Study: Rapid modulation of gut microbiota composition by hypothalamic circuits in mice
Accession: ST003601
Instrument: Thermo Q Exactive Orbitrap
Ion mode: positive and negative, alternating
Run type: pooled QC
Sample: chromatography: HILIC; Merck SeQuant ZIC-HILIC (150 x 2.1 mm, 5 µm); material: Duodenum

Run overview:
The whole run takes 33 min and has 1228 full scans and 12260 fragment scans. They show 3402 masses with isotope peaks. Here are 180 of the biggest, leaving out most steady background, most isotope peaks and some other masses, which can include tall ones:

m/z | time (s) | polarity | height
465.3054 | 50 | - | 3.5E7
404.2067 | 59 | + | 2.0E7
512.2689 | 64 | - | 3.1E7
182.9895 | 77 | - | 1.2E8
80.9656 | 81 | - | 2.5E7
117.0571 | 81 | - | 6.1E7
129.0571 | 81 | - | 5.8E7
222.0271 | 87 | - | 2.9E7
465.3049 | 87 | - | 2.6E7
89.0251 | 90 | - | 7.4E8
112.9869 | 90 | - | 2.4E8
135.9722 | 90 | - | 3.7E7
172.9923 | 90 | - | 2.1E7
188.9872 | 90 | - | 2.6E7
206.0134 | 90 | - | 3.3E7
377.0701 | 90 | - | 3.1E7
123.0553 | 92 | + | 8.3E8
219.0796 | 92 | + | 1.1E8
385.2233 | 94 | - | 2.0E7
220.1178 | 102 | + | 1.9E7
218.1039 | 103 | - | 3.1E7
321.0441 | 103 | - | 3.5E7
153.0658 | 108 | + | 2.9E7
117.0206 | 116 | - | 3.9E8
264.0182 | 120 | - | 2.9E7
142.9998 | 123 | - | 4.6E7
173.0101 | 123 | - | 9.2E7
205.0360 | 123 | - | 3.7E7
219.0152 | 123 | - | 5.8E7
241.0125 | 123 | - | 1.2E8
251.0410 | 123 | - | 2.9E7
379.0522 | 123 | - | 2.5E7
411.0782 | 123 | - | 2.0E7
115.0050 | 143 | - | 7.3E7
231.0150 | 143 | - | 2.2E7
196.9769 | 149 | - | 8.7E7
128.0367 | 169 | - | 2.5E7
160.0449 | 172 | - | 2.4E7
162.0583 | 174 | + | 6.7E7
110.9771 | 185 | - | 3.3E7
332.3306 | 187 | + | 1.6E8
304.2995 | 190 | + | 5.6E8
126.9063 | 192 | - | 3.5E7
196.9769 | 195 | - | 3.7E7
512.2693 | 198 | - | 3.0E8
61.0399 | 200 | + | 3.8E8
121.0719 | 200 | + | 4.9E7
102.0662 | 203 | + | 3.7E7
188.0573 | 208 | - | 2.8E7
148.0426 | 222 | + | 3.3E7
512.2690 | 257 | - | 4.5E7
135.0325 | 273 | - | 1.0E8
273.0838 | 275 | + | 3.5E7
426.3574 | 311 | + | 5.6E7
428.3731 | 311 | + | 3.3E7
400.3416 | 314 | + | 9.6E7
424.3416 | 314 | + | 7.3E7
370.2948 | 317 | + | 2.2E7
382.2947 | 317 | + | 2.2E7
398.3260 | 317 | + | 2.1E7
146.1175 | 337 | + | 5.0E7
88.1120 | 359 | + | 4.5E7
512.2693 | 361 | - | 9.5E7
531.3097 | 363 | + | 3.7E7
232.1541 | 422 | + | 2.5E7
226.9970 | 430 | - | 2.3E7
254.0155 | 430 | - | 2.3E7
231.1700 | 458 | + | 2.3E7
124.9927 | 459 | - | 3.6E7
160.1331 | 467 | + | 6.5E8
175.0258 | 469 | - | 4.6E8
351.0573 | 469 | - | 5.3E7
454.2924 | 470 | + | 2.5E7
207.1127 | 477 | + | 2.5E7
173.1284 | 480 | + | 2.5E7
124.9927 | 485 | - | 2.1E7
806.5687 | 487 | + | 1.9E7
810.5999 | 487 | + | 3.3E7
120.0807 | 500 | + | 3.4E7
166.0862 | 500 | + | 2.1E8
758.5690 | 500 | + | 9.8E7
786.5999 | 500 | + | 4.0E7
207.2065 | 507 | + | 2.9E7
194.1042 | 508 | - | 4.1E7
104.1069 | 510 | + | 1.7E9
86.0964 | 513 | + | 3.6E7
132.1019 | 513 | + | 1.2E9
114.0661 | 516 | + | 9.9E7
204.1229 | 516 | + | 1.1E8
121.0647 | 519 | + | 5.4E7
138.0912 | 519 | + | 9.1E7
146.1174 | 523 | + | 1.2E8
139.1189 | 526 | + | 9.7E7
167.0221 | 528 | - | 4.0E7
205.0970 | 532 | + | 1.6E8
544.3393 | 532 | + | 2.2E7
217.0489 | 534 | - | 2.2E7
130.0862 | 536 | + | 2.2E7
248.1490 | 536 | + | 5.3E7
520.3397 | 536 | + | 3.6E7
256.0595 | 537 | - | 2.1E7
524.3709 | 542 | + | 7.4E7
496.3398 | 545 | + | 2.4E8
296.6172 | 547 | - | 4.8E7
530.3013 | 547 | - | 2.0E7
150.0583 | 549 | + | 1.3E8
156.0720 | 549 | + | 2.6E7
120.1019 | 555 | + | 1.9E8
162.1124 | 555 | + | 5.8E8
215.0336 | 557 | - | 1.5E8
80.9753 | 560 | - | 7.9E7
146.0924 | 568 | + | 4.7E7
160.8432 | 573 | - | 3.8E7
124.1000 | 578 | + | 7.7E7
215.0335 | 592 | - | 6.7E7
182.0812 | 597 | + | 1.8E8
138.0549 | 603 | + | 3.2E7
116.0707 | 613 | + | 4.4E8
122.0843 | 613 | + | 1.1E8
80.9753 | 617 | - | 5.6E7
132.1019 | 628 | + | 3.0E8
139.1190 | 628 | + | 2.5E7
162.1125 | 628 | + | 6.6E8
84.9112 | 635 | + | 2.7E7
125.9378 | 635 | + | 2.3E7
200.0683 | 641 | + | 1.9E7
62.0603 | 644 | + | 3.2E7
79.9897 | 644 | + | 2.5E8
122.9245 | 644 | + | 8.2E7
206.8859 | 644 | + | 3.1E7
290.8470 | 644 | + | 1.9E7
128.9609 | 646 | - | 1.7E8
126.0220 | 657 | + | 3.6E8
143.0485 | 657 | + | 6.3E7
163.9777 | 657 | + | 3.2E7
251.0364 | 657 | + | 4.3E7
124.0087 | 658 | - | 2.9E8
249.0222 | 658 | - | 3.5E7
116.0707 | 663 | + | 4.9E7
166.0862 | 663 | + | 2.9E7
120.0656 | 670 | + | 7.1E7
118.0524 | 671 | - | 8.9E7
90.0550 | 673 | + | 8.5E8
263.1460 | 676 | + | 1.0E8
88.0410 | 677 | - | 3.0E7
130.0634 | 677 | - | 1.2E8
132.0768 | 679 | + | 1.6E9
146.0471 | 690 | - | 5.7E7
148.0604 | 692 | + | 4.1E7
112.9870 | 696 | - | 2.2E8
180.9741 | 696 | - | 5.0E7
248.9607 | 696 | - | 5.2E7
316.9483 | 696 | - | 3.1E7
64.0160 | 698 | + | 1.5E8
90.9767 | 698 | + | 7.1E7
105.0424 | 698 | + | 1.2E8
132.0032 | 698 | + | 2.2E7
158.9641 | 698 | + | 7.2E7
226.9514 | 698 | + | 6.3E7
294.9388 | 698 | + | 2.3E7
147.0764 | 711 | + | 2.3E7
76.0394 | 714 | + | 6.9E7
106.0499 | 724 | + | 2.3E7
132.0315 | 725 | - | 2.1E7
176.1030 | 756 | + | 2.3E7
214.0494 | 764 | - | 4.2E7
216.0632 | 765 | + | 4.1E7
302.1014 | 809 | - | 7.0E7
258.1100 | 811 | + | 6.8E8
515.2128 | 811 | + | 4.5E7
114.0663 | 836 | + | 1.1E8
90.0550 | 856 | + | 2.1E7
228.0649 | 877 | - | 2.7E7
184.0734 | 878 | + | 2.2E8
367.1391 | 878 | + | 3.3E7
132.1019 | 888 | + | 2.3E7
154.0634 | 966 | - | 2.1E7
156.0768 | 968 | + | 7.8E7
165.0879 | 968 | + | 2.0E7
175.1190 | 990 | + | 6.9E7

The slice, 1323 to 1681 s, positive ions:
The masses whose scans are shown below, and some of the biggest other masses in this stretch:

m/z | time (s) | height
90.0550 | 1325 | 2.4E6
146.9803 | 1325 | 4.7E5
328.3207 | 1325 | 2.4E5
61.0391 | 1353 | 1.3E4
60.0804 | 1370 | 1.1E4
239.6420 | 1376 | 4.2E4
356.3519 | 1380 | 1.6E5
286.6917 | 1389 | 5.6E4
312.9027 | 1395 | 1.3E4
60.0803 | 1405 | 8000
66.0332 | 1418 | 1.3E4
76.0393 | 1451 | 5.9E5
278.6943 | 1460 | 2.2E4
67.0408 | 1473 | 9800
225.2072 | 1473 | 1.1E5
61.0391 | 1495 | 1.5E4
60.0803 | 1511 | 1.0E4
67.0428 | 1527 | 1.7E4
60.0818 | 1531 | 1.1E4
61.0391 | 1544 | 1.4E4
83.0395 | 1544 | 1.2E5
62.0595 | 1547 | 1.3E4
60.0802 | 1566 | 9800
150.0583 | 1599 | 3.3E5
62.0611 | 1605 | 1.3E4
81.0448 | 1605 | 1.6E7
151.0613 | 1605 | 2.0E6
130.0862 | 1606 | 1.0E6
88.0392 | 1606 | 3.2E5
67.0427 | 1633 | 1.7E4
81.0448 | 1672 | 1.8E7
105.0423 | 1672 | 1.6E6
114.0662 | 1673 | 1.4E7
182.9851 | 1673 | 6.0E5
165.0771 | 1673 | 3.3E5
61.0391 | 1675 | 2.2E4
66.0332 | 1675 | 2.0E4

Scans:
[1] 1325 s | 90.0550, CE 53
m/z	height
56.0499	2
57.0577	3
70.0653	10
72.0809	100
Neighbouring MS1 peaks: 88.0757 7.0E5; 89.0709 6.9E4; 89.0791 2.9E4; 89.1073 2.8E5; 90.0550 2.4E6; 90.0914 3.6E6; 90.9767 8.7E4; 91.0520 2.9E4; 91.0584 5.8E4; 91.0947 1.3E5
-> Ion formula C3H8NO2+; adduct and structure open. Much of the strong signal is not assigned to this ion. The spectrum may be mixed.

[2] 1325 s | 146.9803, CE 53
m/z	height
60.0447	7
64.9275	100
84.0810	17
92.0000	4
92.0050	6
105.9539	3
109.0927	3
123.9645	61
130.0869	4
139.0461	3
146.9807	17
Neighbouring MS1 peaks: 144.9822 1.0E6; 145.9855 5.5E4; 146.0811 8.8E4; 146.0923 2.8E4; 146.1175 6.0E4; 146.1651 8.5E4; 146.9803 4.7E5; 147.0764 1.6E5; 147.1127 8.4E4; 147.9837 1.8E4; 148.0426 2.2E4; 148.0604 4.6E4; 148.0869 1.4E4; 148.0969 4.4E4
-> Reads as inorganic or metal-containing ion.

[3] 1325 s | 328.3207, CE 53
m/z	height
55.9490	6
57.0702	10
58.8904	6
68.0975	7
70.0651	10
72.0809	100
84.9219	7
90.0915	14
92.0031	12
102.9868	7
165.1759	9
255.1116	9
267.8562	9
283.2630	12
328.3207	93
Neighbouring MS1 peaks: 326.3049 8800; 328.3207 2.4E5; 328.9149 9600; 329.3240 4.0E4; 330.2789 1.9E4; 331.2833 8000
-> Best ion formula, uncertain: C20H42NO2+. This spectrum alone may not be enough to confirm it.
Candidates for C20H41NO2 [M+H]+, with the chance of each:
1-(dimethylamino)ethyl hexadecanoate, CCCCCCCCCCCCCCCC(=O)OC(C)N(C)C (0.13)
2-(dimethylamino)ethyl hexadecanoate, CCCCCCCCCCCCCCCC(=O)OCCN(C)C (0.10)
none of these (0.77)
Peak assignments:
57.0702 C4H9+
70.0651 C4H8N+
72.0809 C4H10N+
90.0915 C4H12NO+
283.2630 C18H35O2+ loss of C2H7N
328.3207 C20H42NO2+ (precursor)

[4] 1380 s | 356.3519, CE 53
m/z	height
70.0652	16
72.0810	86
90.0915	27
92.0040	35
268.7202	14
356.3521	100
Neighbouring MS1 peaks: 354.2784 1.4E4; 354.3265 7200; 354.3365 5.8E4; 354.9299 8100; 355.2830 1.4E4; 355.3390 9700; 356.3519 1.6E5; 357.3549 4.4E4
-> Likely formula C22H45NO2 ([M+H]+, ion C22H46NO2+). Class: Fatty Acyls.
Candidates for C22H45NO2 [M+H]+, with the chance of each:
2-(dimethylamino)ethyl octadecanoate, CCCCCCCCCCCCCCCCCC(=O)OCCN(C)C (0.21)
none of these (0.79)
Peak assignments:
70.0652 C4H8N+
72.0810 C4H10N+
90.0915 C4H12NO+
356.3521 C22H46NO2+ (precursor)

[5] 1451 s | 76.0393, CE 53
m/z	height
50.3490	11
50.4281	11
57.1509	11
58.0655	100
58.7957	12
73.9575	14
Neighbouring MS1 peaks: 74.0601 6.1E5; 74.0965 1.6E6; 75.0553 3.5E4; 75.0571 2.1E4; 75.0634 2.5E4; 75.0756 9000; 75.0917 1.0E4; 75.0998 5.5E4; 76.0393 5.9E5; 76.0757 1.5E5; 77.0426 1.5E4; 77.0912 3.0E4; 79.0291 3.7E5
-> Ion formula C2H6NO2+; adduct and structure open. This scan alone may not settle the call. Much of the strong signal is not assigned to this ion.

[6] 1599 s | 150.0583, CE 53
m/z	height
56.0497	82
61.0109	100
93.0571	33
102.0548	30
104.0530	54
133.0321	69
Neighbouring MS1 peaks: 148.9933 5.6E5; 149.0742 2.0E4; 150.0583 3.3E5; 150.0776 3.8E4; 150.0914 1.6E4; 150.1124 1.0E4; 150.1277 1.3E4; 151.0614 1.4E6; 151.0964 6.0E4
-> Level 2: Methionine | C5H11NO2S | [M+H]+ | CSCCC(N)C(=O)O. Compound class: Carboxylic acids and derivatives.
Peak assignments:
56.0497 C3H6N+ loss of C2H6O2S
61.0109 C2H5S+ loss of C3H7NO2
102.0548 C4H8NO2+ loss of CH4S
104.0530 C4H10NS+ loss of CH2O2
133.0321 C5H9O2S+ loss of NH3

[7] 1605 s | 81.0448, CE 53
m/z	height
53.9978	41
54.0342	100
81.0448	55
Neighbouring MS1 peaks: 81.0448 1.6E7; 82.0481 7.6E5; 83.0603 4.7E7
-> Likely formula C4H4N2 ([M+H]+, ion C4H5N2+).
Peak assignments:
54.0342 C3H4N+ loss of HCN
81.0448 C4H5N2+ (precursor)

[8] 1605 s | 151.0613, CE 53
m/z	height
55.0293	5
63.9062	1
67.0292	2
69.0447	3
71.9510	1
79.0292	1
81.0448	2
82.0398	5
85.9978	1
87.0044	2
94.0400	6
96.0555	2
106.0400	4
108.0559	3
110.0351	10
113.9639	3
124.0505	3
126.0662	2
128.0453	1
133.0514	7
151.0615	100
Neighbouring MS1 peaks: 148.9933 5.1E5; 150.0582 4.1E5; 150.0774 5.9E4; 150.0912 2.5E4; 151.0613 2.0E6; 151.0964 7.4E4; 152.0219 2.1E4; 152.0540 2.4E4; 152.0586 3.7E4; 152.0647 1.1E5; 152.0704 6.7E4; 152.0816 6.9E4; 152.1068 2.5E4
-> Ion formula C6H7N4O+; adduct and structure open. Class: Imidazopyrimidines.
Peak assignments:
55.0293 C2H3N2+ loss of C4H4N2O
67.0292 C3H3N2+ loss of C3H4N2O
69.0447 C3H5N2+ loss of C3H2N2O
79.0292 C4H3N2+ loss of C2H4N2O
81.0448 C4H5N2+ loss of C2H2N2O
82.0398 C3H4N3+ loss of C3H3NO
94.0400 C4H4N3+ loss of C2H3NO
96.0555 C4H6N3+ loss of C2HNO
106.0400 C5H4N3+ loss of CH3NO
108.0559 C5H6N3+ loss of HNCO
110.0351 C4H4N3O+ loss of C2H3N
124.0505 C5H6N3O+ loss of HCN
133.0514 C6H5N4+ loss of H2O
151.0615 C6H7N4O+ (precursor)

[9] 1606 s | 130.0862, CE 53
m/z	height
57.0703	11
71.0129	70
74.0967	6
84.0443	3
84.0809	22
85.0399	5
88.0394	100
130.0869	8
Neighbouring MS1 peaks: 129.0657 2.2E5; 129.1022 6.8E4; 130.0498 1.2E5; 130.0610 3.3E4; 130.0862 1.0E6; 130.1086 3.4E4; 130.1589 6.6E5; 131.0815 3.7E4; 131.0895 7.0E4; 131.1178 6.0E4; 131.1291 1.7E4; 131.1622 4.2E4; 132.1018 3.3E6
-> Likely formula C6H11NO2 ([M+H]+, ion C6H12NO2+).
Candidates for C6H11NO2 [M+H]+, with the chance of each:
CC(C)NC(=O)C=CO (in silico) (0.09)
3-propoxyprop-2-enamide, CCCOC=CC(N)=O (0.03)
3-hydroxy-N-propylprop-2-enamide, CCCNC(=O)C=CO (0.03)
none of these (0.85)
Peak assignments:
57.0703 C4H9+ loss of C2H3NO2
71.0129 C3H3O2+ loss of C3H9N
74.0967 C4H12N+ loss of C2O2
84.0809 C5H10N+ loss of CH2O2
88.0394 C3H6NO2+ loss of C3H6
130.0869 C6H12NO2+ (precursor)

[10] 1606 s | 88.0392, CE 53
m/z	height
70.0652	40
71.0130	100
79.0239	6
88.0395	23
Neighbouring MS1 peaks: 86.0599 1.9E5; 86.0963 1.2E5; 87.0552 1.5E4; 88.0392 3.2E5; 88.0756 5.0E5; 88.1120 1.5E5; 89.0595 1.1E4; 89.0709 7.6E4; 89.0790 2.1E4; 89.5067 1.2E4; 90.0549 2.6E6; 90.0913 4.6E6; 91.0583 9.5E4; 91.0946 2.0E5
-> Ion formula C3H6NO2+; adduct and structure open.
Peak assignments:
71.0130 C3H3O2+ loss of NH3
88.0395 C3H6NO2+ (precursor)

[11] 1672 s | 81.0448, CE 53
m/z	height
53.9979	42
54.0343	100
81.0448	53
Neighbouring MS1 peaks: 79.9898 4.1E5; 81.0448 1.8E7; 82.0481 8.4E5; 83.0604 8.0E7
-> Best ion formula, uncertain: C4H5N2+.
Candidates for C4H4N2 [M+H]+, with the chance of each:
Pyrimidine, c1cncnc1 (0.33)
Pyrazine, c1cnccn1 (0.08)
Pyridazine, c1ccnnc1 (0.04)
none of these (0.55)
Peak assignments:
54.0343 C3H4N+ loss of HCN
81.0448 C4H5N2+ (precursor)

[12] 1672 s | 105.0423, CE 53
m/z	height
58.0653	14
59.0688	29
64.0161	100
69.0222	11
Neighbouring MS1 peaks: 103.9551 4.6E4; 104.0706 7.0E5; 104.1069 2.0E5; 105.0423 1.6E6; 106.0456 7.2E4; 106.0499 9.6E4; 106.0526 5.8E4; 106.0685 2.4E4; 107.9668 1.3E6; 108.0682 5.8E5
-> Best ion formula, uncertain: C4H6N2Na+. This scan alone may not settle the call.
Peak assignments:
64.0161 C2H3NNa+ loss of C2H3N

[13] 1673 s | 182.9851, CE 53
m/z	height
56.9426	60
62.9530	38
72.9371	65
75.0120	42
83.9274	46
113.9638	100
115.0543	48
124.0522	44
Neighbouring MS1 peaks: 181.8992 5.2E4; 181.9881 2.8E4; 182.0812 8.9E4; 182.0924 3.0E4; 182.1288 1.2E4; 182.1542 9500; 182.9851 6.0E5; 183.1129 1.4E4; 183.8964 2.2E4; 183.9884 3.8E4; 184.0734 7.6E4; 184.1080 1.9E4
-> Reads as inorganic or metal-containing ion.

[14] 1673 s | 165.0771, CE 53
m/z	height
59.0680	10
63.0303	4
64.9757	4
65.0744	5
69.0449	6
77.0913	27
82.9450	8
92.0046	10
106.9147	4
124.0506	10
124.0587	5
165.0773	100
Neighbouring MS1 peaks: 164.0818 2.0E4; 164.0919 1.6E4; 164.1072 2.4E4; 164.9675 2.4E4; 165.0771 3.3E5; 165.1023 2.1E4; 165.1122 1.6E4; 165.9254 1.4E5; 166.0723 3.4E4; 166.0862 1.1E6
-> Ion formula C7H9N4O+; adduct and structure open. This scan alone may not settle the call.

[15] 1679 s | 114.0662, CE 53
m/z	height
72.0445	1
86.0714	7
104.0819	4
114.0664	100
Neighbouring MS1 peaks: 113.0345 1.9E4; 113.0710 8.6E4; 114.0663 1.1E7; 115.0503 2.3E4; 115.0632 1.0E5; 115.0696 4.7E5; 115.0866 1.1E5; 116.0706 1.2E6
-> [M+H]+ of C4H7N3O, probably Creatinine, CN1CC(=O)NC1=N.
Candidates, with the chance of each:
Creatinine, CN1CC(=O)NC1=N as [M+H]+ (0.71)
Creatine, CN(CC(=O)O)C(=N)N as [M+H-H2O]+ (0.05)
none of these (0.24)
Peak assignments:
72.0445 C3H6NO+ loss of CH2N2
86.0714 C3H8N3+ loss of CO
114.0664 C4H8N3O+ (precursor)

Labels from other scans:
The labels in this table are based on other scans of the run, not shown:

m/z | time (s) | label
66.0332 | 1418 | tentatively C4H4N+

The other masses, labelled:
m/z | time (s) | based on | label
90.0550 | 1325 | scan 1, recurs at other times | probably C3H8NO2+ (the spectrum may be mixed) (perhaps background, or a peak's tail)
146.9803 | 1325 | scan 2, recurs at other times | probably an inorganic or metal-containing ion (perhaps background, or a peak's tail)
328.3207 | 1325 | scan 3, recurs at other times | tentatively C20H42NO2+ (perhaps background, or a peak's tail)
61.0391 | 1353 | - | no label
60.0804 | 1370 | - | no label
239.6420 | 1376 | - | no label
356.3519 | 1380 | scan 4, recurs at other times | probably C22H45NO2 [M+H]+ (perhaps background, or a peak's tail)
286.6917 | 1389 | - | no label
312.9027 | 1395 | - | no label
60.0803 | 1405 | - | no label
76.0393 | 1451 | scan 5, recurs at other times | probably C2H6NO2+ (the spectrum may be mixed) (perhaps background, or a peak's tail)
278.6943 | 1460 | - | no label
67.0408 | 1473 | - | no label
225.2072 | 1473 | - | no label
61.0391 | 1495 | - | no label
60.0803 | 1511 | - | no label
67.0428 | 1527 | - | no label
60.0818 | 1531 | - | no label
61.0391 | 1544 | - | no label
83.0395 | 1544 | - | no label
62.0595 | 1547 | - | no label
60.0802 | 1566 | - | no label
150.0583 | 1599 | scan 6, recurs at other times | putatively Methionine, C5H11NO2S [M+H]+ (perhaps background, or a peak's tail)
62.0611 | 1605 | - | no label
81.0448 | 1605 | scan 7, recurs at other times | probably C4H4N2 [M+H]+ (perhaps background, or a peak's tail)
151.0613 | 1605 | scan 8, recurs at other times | C6H7N4O+ (perhaps background, or a peak's tail)
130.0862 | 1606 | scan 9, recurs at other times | probably C6H11NO2 [M+H]+ (perhaps background, or a peak's tail)
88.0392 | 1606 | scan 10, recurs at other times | C3H6NO2+ (perhaps background, or a peak's tail)
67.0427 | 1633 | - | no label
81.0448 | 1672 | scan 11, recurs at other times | tentatively C4H5N2+ (perhaps background, or a peak's tail)
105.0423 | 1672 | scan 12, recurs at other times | tentatively C4H6N2Na+ (perhaps background, or a peak's tail)
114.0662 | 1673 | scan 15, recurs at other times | likely Creatinine, C4H7N3O [M+H]+ (perhaps background, or a peak's tail)
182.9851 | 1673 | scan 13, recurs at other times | probably an inorganic or metal-containing ion (perhaps background, or a peak's tail)
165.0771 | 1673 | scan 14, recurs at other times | probably C7H9N4O+ (perhaps background, or a peak's tail)
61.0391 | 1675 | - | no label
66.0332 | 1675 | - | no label